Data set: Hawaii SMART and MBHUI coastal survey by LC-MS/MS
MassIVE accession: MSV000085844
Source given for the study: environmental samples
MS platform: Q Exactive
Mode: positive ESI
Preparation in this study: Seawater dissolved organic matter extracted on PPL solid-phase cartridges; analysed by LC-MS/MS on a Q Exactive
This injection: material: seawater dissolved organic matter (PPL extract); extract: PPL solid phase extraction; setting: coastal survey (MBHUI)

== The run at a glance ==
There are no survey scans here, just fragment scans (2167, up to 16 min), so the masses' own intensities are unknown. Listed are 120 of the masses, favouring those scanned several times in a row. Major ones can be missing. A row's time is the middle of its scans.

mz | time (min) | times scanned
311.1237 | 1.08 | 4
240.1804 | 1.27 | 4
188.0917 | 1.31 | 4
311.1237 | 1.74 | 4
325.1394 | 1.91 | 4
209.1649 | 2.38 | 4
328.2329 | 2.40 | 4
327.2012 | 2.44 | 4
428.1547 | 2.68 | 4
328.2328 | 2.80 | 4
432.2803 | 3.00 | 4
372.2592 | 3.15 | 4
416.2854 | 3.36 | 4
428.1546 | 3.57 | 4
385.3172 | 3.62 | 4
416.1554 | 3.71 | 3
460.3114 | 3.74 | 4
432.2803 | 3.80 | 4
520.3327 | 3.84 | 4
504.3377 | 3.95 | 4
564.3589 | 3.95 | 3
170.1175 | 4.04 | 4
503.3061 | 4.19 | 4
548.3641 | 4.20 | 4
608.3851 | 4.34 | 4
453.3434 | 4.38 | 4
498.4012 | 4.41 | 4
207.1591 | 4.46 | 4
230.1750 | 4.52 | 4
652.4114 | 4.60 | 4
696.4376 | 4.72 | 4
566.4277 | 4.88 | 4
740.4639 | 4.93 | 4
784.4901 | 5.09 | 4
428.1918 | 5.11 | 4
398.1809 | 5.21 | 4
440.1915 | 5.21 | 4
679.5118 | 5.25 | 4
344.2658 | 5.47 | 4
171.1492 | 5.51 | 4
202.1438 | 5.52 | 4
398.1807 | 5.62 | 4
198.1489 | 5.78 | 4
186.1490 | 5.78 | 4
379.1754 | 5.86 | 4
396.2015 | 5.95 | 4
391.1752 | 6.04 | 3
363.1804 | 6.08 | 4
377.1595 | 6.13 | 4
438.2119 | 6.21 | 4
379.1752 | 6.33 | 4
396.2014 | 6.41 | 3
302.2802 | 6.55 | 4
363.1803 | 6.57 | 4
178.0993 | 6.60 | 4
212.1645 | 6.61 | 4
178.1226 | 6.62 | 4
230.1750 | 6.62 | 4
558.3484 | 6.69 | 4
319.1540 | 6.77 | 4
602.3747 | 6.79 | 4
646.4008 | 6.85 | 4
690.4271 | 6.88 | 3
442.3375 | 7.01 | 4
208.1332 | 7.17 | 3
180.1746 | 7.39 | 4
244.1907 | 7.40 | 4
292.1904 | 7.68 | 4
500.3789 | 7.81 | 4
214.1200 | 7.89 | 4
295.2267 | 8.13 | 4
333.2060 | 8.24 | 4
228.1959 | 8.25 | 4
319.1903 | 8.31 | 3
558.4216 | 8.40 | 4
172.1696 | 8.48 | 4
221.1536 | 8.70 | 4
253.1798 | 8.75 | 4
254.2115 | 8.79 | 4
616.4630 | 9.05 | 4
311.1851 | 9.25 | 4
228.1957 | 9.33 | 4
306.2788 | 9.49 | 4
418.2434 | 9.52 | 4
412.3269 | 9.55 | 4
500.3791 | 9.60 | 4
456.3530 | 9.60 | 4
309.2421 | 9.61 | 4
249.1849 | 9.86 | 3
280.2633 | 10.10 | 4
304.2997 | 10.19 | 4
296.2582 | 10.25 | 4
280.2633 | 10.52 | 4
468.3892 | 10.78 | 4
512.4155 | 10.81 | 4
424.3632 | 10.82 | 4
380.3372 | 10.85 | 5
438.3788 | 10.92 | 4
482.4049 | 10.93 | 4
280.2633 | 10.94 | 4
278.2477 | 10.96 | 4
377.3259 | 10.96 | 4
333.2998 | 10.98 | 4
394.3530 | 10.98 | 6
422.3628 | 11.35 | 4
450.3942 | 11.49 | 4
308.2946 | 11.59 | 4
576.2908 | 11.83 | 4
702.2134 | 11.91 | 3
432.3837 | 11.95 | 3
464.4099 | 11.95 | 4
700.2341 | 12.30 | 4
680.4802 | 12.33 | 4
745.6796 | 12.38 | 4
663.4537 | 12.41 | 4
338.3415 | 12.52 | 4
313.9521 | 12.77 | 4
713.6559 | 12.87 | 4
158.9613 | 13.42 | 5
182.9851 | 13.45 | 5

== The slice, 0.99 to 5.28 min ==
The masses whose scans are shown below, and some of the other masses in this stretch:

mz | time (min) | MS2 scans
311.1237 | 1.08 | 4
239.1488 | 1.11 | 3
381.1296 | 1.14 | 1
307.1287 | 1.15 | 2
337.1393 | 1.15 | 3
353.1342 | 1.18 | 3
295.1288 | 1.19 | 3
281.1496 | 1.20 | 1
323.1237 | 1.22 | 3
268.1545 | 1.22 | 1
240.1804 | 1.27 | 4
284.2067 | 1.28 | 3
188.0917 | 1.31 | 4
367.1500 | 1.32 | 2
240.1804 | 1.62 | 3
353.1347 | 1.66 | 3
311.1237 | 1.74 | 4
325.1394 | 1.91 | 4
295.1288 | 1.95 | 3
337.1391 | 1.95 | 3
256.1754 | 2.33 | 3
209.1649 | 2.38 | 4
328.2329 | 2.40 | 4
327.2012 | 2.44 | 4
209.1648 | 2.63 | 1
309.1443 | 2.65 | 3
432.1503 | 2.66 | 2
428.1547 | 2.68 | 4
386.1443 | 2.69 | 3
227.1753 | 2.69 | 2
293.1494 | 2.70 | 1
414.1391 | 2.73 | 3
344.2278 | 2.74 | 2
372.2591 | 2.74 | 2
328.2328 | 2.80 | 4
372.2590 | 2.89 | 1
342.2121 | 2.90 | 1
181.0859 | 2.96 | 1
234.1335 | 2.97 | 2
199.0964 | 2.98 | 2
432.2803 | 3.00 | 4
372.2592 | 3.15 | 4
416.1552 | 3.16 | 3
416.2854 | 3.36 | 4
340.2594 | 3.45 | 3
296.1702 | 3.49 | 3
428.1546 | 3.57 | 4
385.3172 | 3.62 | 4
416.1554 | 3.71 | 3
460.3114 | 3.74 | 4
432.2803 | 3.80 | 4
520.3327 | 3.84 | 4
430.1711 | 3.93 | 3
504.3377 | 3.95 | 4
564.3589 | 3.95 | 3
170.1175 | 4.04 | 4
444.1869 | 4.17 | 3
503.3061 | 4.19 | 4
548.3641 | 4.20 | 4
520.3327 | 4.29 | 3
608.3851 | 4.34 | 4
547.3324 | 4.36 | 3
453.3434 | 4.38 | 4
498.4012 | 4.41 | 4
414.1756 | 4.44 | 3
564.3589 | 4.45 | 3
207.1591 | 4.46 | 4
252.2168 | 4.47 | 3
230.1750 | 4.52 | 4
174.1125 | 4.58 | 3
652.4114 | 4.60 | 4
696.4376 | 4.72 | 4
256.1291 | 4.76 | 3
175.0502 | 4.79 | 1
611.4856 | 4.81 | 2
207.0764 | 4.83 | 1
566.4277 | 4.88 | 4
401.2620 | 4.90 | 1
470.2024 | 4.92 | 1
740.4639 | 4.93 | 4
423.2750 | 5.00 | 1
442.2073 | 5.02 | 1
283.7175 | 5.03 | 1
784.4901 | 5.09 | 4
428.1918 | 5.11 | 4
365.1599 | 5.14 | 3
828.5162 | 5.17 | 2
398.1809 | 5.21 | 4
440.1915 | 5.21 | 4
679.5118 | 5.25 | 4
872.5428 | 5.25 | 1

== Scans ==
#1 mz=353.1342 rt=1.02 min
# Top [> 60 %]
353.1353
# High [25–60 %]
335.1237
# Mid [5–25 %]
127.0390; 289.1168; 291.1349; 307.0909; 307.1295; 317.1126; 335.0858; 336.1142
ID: Ion formula probably C16H21N2O7+.
Peaks: m/z 127.0390 C6H7O3+; m/z 289.1168 C12H19NO7+•; m/z 291.1349 C15H19N2O4+ (loss of CH2O3); m/z 307.1295 C15H19N2O5+ (loss of CH2O2); m/z 335.1237 C16H19N2O6+ (loss of H2O); m/z 353.1353 precursor

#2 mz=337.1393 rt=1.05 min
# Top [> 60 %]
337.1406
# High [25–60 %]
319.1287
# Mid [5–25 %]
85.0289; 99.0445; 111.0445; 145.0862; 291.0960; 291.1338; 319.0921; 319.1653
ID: Ion formula probably C16H21N2O6+. This scan alone may not settle the call.
Peaks: m/z 85.0289 C4H5O2+; m/z 99.0445 C5H7O2+; m/z 111.0445 C6H7O2+; m/z 145.0862 C7H13O3+ (loss of C9H8N2O3); m/z 337.1406 precursor

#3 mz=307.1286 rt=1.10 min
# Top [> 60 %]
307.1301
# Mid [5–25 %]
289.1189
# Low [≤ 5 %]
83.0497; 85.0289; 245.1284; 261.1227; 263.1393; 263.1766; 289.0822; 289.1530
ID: Ion C15H19N2O5+, likely [M+H]+ of C15H18N2O5; structure open.
Peaks: m/z 83.0497 C5H7O+; m/z 85.0289 C4H5O2+; m/z 245.1284 C14H17N2O2+ (loss of CH2O3); m/z 263.1393 C14H19N2O3+ (loss of CO2); m/z 289.1189 C15H17N2O4+ (loss of H2O); m/z 307.1301 precursor

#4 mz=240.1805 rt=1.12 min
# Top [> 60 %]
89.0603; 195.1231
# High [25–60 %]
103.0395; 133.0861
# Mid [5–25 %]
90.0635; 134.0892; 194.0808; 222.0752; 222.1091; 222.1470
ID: [M+NH4]+ of C10H22O5, probably 3,6,9,12-Tetraoxatetradecan-1-ol, CCOCCOCCOCCOCCO. Likely class: Organooxygen compounds. This scan alone may not settle the call.
Structure candidates for C10H22O5 [M+NH4]+, most likely first: 3,6,9,12-Tetraoxatetradecan-1-ol, CCOCCOCCOCCOCCO 72%; something else 28%
Peaks: m/z 89.0603 C4H9O2+; m/z 103.0395 C4H7O3+; m/z 195.1231 C8H19O5+ (loss of C2H7N)

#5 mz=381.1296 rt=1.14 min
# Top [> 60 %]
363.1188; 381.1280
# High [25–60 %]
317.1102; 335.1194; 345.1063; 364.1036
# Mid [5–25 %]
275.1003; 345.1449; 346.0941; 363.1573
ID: Mass differences fit NH3 to 364.1036, H2O + NH3 to 346.0941.

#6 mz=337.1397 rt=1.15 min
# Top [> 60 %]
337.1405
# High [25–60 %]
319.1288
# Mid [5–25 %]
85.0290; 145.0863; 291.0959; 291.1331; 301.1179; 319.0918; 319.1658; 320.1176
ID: Ion formula probably C16H21N2O6+. This scan alone may not settle the call.
Peaks: m/z 85.0290 C4H5O2+; m/z 145.0863 C7H13O3+ (loss of C9H8N2O3); m/z 319.1288 C16H19N2O5+ (loss of H2O); m/z 337.1405 precursor

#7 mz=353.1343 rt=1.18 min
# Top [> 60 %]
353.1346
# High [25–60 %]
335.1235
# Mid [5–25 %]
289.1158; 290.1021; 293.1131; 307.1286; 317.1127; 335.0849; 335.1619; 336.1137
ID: Ion formula probably C16H21N2O7+.

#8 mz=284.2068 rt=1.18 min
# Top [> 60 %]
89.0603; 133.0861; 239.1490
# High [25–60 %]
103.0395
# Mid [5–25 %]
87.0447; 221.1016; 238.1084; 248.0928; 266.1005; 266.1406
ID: Ion C12H30NO6+, likely [M+NH4]+ of C12H26O6; structure open.
Peaks: m/z 87.0447 C4H7O2+; m/z 89.0603 C4H9O2+; m/z 103.0395 C4H7O3+; m/z 133.0861 C6H13O3+; m/z 239.1490 C10H23O6+ (loss of C2H7N)

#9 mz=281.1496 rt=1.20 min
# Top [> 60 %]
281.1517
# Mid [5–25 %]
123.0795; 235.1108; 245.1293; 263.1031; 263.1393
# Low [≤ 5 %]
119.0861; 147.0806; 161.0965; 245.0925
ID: Composition C14H21N2O4+; not identified further.
Peaks: m/z 119.0861 C9H11+ (loss of C5H10N2O4); m/z 147.0806 C10H11O+ (loss of C4H10N2O3); m/z 161.0965 C11H13O+ (loss of C3H8N2O3); m/z 245.1293 C14H17N2O2+ (loss of 2 H2O); m/z 263.1393 C14H19N2O3+ (loss of H2O); m/z 281.1517 precursor

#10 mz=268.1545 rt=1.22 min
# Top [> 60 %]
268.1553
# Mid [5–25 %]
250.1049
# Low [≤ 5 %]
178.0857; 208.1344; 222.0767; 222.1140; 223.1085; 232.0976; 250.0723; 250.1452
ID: Ion formula probably C14H22NO4+. This scan alone may not settle the call.
Peaks: m/z 208.1344 C12H18NO2+ (loss of C2H4O2); m/z 222.1140 C12H16NO3+ (loss of C2H6O); m/z 250.1452 C14H20NO3+ (loss of H2O); m/z 268.1553 precursor

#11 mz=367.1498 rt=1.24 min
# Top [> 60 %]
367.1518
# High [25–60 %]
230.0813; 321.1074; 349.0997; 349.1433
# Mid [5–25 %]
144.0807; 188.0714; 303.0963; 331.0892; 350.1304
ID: Ion C17H23N2O7+, likely [M+H]+ of C17H22N2O7; structure open.
Peaks: m/z 144.0807 C10H10N+; m/z 188.0714 C11H10NO2+ (loss of C6H13NO5); m/z 230.0813 C13H12NO3+ (loss of C4H11NO4); m/z 367.1518 precursor

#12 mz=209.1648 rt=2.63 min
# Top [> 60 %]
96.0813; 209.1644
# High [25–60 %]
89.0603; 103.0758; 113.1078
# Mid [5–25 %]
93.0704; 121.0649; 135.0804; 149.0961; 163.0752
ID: Composition C12H21N2O+; not identified further. This ion alone may not settle the call.
Peaks: m/z 93.0704 C7H9+ (loss of C5H12N2O); m/z 96.0813 C6H10N+ (loss of C6H11NO); m/z 113.1078 C6H13N2+ (loss of C6H8O); m/z 121.0649 C8H9O+ (loss of C4H12N2); m/z 135.0804 C9H11O+ (loss of C3H10N2); m/z 149.0961 C10H13O+ (loss of C2H8N2); m/z 209.1644 precursor

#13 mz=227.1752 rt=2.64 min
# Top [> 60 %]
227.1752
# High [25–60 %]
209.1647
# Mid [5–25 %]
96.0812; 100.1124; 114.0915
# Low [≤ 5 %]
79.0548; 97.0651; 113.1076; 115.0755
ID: Composition C12H23N2O2+; not identified further.
Peaks: m/z 79.0548 C6H7+ (loss of C6H16N2O2); m/z 96.0812 C6H10N+ (loss of C6H13NO2); m/z 100.1124 C6H14N+ (loss of C6H9NO2); m/z 113.1076 C6H13N2+ (loss of C6H10O2); m/z 114.0915 C6H12NO+ (loss of C6H11NO); m/z 209.1647 C12H21N2O+ (loss of H2O); m/z 227.1752 precursor

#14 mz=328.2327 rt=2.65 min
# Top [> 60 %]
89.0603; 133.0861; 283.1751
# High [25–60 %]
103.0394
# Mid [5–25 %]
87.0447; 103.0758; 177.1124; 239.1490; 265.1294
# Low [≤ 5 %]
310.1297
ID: Ion C14H34NO7+, likely [M+NH4]+ of C14H30O7; structure open. Likely class: Organooxygen compounds.
Peaks: m/z 87.0447 C4H7O2+; m/z 89.0603 C4H9O2+; m/z 103.0394 C4H7O3+; m/z 103.0758 C5H11O2+; m/z 133.0861 C6H13O3+; m/z 177.1124 C8H17O4+; m/z 239.1490 C10H23O6+ (loss of C4H11NO); m/z 283.1751 C12H27O7+ (loss of C2H7N)

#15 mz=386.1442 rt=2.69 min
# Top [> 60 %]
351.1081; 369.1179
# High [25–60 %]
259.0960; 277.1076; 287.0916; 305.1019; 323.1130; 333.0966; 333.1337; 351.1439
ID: Ion C17H24NO9+, likely [M+NH4]+ of C17H20O9; structure open.
Peaks: m/z 277.1076 C15H17O5+ (loss of C2H7NO4); m/z 287.0916 C16H15O5+; m/z 305.1019 C16H17O6+; m/z 323.1130 C16H19O7+ (loss of CH5NO2); m/z 351.1081 C17H19O8+ (loss of H2O + NH3)

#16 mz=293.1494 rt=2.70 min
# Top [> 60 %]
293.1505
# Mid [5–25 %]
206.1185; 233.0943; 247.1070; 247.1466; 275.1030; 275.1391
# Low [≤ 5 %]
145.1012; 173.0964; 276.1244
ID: Composition C15H21N2O4+; not identified further.
Peaks: m/z 145.1012 C11H13+ (loss of C4H8N2O4); m/z 173.0964 C12H13O+ (loss of C3H8N2O3); m/z 206.1185 C12H16NO2+ (loss of C3H5NO2); m/z 275.1391 C15H19N2O3+ (loss of H2O); m/z 276.1244 C15H18NO4+ (loss of NH3); m/z 293.1505 precursor

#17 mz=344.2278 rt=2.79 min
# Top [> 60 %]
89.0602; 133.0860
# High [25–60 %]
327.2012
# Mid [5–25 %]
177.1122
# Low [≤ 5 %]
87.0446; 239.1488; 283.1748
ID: [M+NH4]+ of C14H30O8: heptaethylene glycol, OCCOCCOCCOCCOCCOCCOCCO. Likely class: Organooxygen compounds.
Structure candidates for C14H30O8 [M+NH4]+, most likely first: heptaethylene glycol, OCCOCCOCCOCCOCCOCCOCCO 96%; something else 4%
Peaks: m/z 89.0602 C4H9O2+ from *CCOCCO; m/z 133.0860 C6H13O3+ from *CCOCCOCCO; m/z 177.1122 C8H17O4+ from *CCOCCOCCOCCO

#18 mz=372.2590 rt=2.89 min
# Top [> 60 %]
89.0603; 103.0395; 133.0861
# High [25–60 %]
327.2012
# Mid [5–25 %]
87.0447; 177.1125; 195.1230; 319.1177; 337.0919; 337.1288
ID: Ion C16H38NO8+, likely [M+NH4]+ of C16H34O8; structure open. Likely class: Organooxygen compounds.
Structure candidates for C16H34O8 [M+NH4]+, most likely first: CCOCCOCCOCCOCCOCCOCCOCCO 20%; something else 80%
Peaks: m/z 87.0447 C4H7O2+; m/z 89.0603 C4H9O2+; m/z 103.0395 C4H7O3+; m/z 133.0861 C6H13O3+; m/z 177.1125 C8H17O4+; m/z 195.1230 C8H19O5+ (loss of C8H19NO3)

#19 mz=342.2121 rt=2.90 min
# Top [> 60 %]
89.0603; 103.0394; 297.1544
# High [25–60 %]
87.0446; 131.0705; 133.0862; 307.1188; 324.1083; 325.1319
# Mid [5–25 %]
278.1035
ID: Ion C14H32NO8+, likely [M+NH4]+ of C14H28O8; structure open.
Peaks: m/z 87.0446 C4H7O2+; m/z 89.0603 C4H9O2+; m/z 103.0394 C4H7O3+; m/z 131.0705 C6H11O3+; m/z 133.0862 C6H13O3+; m/z 297.1544 C12H25O8+ (loss of C2H7N)

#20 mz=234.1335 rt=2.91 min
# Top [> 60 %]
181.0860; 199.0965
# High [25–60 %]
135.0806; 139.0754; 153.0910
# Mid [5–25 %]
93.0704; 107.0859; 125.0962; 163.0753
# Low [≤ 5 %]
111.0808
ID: Ion C10H20NO5+, likely [M+NH4]+ of C10H16O5; structure open.
Peaks: m/z 93.0704 C7H9+; m/z 107.0859 C8H11+; m/z 111.0808 C7H11O+ (loss of C3H9NO4); m/z 125.0962 C8H13O+ (loss of C2H7NO4); m/z 135.0806 C9H11O+; m/z 139.0754 C8H11O2+; m/z 153.0910 C9H13O2+; m/z 163.0753 C10H11O2+; m/z 181.0860 C10H13O3+ (loss of 2 H2O + NH3); m/z 199.0965 C10H15O4+ (loss of H2O + NH3)

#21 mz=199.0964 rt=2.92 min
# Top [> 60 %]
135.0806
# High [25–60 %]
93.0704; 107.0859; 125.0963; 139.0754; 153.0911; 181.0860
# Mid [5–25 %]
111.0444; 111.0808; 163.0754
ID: Appears at about the same time as scan 20, and the two masses fit one molecule, C10H16O5, as [M+NH4]+ there and [M+H-H2O]+ here. That would make the ion C10H15O4+.
Peaks: m/z 93.0704 C7H9+ (loss of C3H6O4); m/z 107.0859 C8H11+ (loss of C2H4O4); m/z 111.0444 C6H7O2+ (loss of C4H8O2); m/z 111.0808 C7H11O+ (loss of C3H4O3); m/z 125.0963 C8H13O+ (loss of C2H2O3); m/z 135.0806 C9H11O+ (loss of CH2O2 + H2O); m/z 139.0754 C8H11O2+ (loss of C2H4O2); m/z 153.0911 C9H13O2+ (loss of CH2O2); m/z 163.0754 C10H11O2+ (loss of 2 H2O); m/z 181.0860 C10H13O3+ (loss of H2O)

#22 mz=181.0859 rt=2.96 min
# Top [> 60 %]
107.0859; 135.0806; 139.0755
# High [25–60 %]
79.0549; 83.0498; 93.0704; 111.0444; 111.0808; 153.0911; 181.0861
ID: Comes out with scan 20, and together they fit one molecule, C10H16O5, as [M+NH4]+ there and [M+H-2H2O]+ here. That would make the ion C10H13O3+.
Peaks: m/z 79.0549 C6H7+ (loss of C4H6O3); m/z 83.0498 C5H7O+ (loss of C5H6O2); m/z 93.0704 C7H9+ (loss of C3H4O3); m/z 107.0859 C8H11+ (loss of C2H2O3); m/z 111.0444 C6H7O2+ (loss of C4H6O); m/z 111.0808 C7H11O+ (loss of C3H2O2); m/z 135.0806 C9H11O+ (loss of CH2O2); m/z 139.0755 C8H11O2+ (loss of C2H2O); m/z 153.0911 C9H13O2+ (loss of CO); m/z 181.0861 precursor

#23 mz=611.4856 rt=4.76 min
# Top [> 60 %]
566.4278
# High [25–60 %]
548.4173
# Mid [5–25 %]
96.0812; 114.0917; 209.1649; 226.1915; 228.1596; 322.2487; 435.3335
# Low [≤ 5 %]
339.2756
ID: Small ions: 114.0917 C6H12NO+, 96.0812 C6H10N+.

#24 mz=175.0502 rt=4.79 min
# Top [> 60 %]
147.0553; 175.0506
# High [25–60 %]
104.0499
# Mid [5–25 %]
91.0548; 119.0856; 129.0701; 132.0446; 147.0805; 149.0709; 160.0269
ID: Ion C9H7N2O2+, likely [M+H]+ of C9H6N2O2; structure open.
Structure candidates for C9H6N2O2 [M+H]+, most likely first: toluene 2,6-diisocyanate, Cc1c(N=C=O)cccc1N=C=O 8%; Toluene diisocyanate, Cc1ccc(N=C=O)cc1N=C=O 8%; something else 84%
Peaks: m/z 91.0548 C7H7+ (loss of C2N2O2); m/z 104.0499 C7H6N+ (loss of C2HNO2); m/z 132.0446 C8H6NO+ (loss of HNCO); m/z 147.0553 C8H7N2O+ (loss of CO); m/z 175.0506 precursor

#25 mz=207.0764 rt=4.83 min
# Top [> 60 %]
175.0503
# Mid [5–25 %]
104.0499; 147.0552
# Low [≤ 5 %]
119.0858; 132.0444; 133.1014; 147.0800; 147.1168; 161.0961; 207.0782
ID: Ion C10H11N2O3+, likely [M+H]+ of C10H10N2O3; structure open.
Peaks: m/z 104.0499 C7H6N+ (loss of C3H5NO3); m/z 132.0444 C8H6NO+ (loss of C2H5NO2); m/z 147.0552 C8H7N2O+ (loss of C2H4O2); m/z 175.0503 C9H7N2O2+ (loss of CH4O); m/z 207.0782 precursor

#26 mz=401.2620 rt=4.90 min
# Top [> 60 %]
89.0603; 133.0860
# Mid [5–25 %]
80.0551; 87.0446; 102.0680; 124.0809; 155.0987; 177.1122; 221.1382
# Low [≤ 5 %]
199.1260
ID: Small ions: 133.0860 C6H13O3+, 89.0603 C4H9O2+, 87.0446 C4H7O2+. Commonly read as 133.0860 (polyethylene glycol unit), 89.0603 (polyethylene glycol unit), though other structures fit.

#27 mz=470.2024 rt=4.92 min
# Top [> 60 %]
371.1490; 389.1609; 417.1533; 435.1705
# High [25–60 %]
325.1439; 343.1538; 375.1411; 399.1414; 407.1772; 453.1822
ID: Composition C22H32NO10+; not identified further.

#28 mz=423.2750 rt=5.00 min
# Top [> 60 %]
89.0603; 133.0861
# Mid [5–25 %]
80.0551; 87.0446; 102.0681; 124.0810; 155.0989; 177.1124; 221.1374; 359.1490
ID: Small ions: 133.0861 C6H13O3+, 89.0603 C4H9O2+, 87.0446 C4H7O2+. Commonly read as 133.0861 (polyethylene glycol unit), 89.0603 (polyethylene glycol unit), though other structures fit. Formula candidates: C24H39O6+ 0.14.

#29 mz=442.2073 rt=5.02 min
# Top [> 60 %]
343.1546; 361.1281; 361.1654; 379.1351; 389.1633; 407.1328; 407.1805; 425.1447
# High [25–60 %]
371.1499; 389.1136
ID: Ion C21H32NO9+, likely [M+NH4]+ of C21H28O9; structure open.
Peaks: m/z 343.1546 C20H23O5+; m/z 361.1654 C20H25O6+; m/z 371.1499 C21H23O6+

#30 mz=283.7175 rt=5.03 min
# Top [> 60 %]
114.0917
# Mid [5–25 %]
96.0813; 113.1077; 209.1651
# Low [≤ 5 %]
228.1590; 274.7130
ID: No confident match or formula.

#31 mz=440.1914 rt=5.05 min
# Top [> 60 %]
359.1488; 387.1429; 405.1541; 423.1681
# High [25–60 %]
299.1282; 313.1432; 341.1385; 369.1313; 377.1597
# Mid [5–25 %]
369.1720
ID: Ion C21H30NO9+, likely [M+NH4]+ of C21H26O9; structure open.
Peaks: m/z 299.1282 C18H19O4+; m/z 341.1385 C20H21O5+; m/z 359.1488 C20H23O6+; m/z 377.1597 C20H25O7+ (loss of CH5NO2)

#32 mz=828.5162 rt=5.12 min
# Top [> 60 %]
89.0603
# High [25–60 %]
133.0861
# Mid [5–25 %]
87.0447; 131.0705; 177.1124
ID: [M+NH4]+ of C36H74O19, probably OCCOCCOCCOCCOCCOCCOCCOCCOCCOCCOCCOCCOCCOCCOCCOCCOCCOCCO. Likely class: Organooxygen compounds.
Structure candidates for C36H74O19 [M+NH4]+, most likely first: OCCOCCOCCOCCOCCOCCOCCOCCOCCOCCOCCOCCOCCOCCOCCOCCOCCOCCO 70%; something else 30%
Peaks: m/z 87.0447 C4H7O2+; m/z 89.0603 C4H9O2+ from *CCOCCO; m/z 131.0705 C6H11O3+; m/z 133.0861 C6H13O3+ from *CCOCCOCCO; m/z 177.1124 C8H17O4+ from *CCOCCOCCOCCO

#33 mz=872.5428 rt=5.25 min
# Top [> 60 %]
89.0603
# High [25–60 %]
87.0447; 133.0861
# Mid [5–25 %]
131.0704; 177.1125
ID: [M+NH4]+ of C38H78O20, probably OCCOCCOCCOCCOCCOCCOCCOCCOCCOCCOCCOCCOCCOCCOCCOCCOCCOCCOCCO.
Structure candidates for C38H78O20 [M+NH4]+, most likely first: OCCOCCOCCOCCOCCOCCOCCOCCOCCOCCOCCOCCOCCOCCOCCOCCOCCOCCOCCO 73%; something else 27%
Peaks: m/z 87.0447 C4H7O2+; m/z 89.0603 C4H9O2+ from *CCOCCO; m/z 131.0704 C6H11O3+; m/z 133.0861 C6H13O3+ from *CCOCCOCCO; m/z 177.1125 C8H17O4+ from *CCOCCOCCOCCO

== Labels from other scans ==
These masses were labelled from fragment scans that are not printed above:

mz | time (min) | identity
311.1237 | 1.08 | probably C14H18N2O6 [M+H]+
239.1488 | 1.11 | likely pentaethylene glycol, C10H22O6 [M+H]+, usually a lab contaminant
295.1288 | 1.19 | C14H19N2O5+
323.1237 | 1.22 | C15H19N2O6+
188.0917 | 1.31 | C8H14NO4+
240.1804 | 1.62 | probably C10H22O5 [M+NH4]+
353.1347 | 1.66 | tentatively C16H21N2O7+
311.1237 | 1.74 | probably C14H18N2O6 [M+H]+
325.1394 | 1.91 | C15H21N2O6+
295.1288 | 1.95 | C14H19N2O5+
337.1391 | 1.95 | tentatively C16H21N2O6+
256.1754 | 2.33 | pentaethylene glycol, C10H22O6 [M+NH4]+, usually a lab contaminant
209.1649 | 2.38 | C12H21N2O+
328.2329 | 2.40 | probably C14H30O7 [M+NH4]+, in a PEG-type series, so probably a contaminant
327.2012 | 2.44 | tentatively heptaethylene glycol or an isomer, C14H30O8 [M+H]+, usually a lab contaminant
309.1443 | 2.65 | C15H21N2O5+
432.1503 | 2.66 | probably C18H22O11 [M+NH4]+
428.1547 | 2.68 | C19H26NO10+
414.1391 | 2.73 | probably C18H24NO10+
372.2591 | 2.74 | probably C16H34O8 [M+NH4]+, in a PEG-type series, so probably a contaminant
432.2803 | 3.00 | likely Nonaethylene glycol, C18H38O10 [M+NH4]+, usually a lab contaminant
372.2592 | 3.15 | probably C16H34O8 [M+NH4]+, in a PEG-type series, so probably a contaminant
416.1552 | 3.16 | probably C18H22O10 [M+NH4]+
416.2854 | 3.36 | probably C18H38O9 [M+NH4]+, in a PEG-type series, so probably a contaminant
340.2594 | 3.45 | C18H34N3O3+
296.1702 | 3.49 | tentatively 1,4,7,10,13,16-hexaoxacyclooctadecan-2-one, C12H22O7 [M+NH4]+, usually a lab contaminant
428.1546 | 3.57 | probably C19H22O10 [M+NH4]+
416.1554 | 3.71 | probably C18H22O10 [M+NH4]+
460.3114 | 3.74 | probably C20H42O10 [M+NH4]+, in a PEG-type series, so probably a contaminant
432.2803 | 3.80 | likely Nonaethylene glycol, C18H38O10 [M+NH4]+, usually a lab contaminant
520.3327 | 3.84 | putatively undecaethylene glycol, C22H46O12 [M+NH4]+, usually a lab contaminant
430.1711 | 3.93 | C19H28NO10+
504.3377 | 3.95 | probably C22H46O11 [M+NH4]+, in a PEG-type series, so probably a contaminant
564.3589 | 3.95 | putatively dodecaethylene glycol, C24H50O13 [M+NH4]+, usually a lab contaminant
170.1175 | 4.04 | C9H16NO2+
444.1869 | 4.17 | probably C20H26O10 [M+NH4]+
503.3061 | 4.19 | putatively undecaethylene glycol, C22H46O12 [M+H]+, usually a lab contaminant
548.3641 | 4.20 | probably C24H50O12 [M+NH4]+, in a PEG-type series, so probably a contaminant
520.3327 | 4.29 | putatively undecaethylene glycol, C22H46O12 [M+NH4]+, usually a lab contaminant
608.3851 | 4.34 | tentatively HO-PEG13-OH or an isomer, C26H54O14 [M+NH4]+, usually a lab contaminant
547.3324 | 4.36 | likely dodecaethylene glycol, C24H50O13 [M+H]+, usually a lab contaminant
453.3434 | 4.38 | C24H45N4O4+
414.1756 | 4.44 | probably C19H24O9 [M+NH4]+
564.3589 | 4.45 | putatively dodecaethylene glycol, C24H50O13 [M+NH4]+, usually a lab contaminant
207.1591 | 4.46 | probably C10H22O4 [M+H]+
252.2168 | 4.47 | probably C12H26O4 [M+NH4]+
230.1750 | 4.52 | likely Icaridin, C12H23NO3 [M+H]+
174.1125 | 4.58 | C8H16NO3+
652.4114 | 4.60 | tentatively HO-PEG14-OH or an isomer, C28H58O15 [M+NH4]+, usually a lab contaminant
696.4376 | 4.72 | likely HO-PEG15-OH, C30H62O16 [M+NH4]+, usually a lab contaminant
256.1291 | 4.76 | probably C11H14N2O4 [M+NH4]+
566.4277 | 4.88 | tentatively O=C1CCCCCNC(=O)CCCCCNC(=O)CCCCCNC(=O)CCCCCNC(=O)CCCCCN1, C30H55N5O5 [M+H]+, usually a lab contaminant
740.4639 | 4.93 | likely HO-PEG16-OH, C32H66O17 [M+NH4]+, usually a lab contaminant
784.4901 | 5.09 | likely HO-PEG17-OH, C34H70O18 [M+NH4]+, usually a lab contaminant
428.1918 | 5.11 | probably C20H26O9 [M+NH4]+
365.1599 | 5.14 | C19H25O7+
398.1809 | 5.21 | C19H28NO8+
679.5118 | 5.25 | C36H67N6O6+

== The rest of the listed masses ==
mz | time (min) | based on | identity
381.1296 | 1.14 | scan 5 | unlabelled
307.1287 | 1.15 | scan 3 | probably C15H18N2O5 [M+H]+
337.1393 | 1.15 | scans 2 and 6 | tentatively C16H21N2O6+
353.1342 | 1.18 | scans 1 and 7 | tentatively C16H21N2O7+
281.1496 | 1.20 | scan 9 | C14H21N2O4+
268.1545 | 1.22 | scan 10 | tentatively C14H22NO4+
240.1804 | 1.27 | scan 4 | likely 3,6,9,12-Tetraoxatetradecan-1-ol, C10H22O5 [M+NH4]+, usually a lab contaminant
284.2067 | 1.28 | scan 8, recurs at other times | probably C12H26O6 [M+NH4]+ (perhaps background, or a peak's tail)
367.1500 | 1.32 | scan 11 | probably C17H22N2O7 [M+H]+
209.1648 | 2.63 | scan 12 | probably C12H21N2O+
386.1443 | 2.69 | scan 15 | probably C17H20O9 [M+NH4]+
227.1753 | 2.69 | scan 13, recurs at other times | C12H23N2O2+ (perhaps background, or a peak's tail)
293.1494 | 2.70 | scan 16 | C15H21N2O4+
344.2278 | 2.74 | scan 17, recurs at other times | heptaethylene glycol, C14H30O8 [M+NH4]+, usually a lab contaminant (perhaps background, or a peak's tail)
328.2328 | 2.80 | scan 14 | probably C14H30O7 [M+NH4]+, in a PEG-type series, so probably a contaminant
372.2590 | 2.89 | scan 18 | probably C16H34O8 [M+NH4]+, in a PEG-type series, so probably a contaminant
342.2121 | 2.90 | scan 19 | probably C14H28O8 [M+NH4]+
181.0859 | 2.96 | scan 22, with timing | probably [M+H-2H2O]+ of the molecule that gives 234.1335 (C10H16O5)
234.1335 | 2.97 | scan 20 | probably C10H16O5 [M+NH4]+
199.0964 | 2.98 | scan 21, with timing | probably [M+H-H2O]+ of the molecule that gives 234.1335 (C10H16O5)
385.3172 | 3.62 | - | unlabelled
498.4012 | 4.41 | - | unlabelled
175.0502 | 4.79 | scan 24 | probably C9H6N2O2 [M+H]+
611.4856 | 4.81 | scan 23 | unlabelled
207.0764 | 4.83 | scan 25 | probably C10H10N2O3 [M+H]+
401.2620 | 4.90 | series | likely an ethoxylated polymer, in a series 44.026 Da apart in neutral mass
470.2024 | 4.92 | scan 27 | probably C22H32NO10+
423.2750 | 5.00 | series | likely an ethoxylated polymer, in a series 44.026 Da apart in neutral mass
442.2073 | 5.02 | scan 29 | probably C21H28O9 [M+NH4]+
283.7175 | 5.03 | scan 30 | unlabelled
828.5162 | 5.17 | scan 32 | likely OCCOCCOCCOCCOCCOCCOCCOCCOCCOCCOCCOCCOCCOCCOCCOCCOCCOCCO, C36H74O19 [M+NH4]+, usually a lab contaminant
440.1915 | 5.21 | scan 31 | probably C21H26O9 [M+NH4]+
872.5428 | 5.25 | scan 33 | likely OCCOCCOCCOCCOCCOCCOCCOCCOCCOCCOCCOCCOCCOCCOCCOCCOCCOCCOCCO, C38H78O20 [M+NH4]+, usually a lab contaminant

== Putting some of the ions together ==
- At 2.97 min, 3 masses probably come from one molecule, C10H16O5: 234.1335 [M+NH4]+, 199.0964 [M+H-H2O]+ and 181.0859 [M+H-2H2O]+.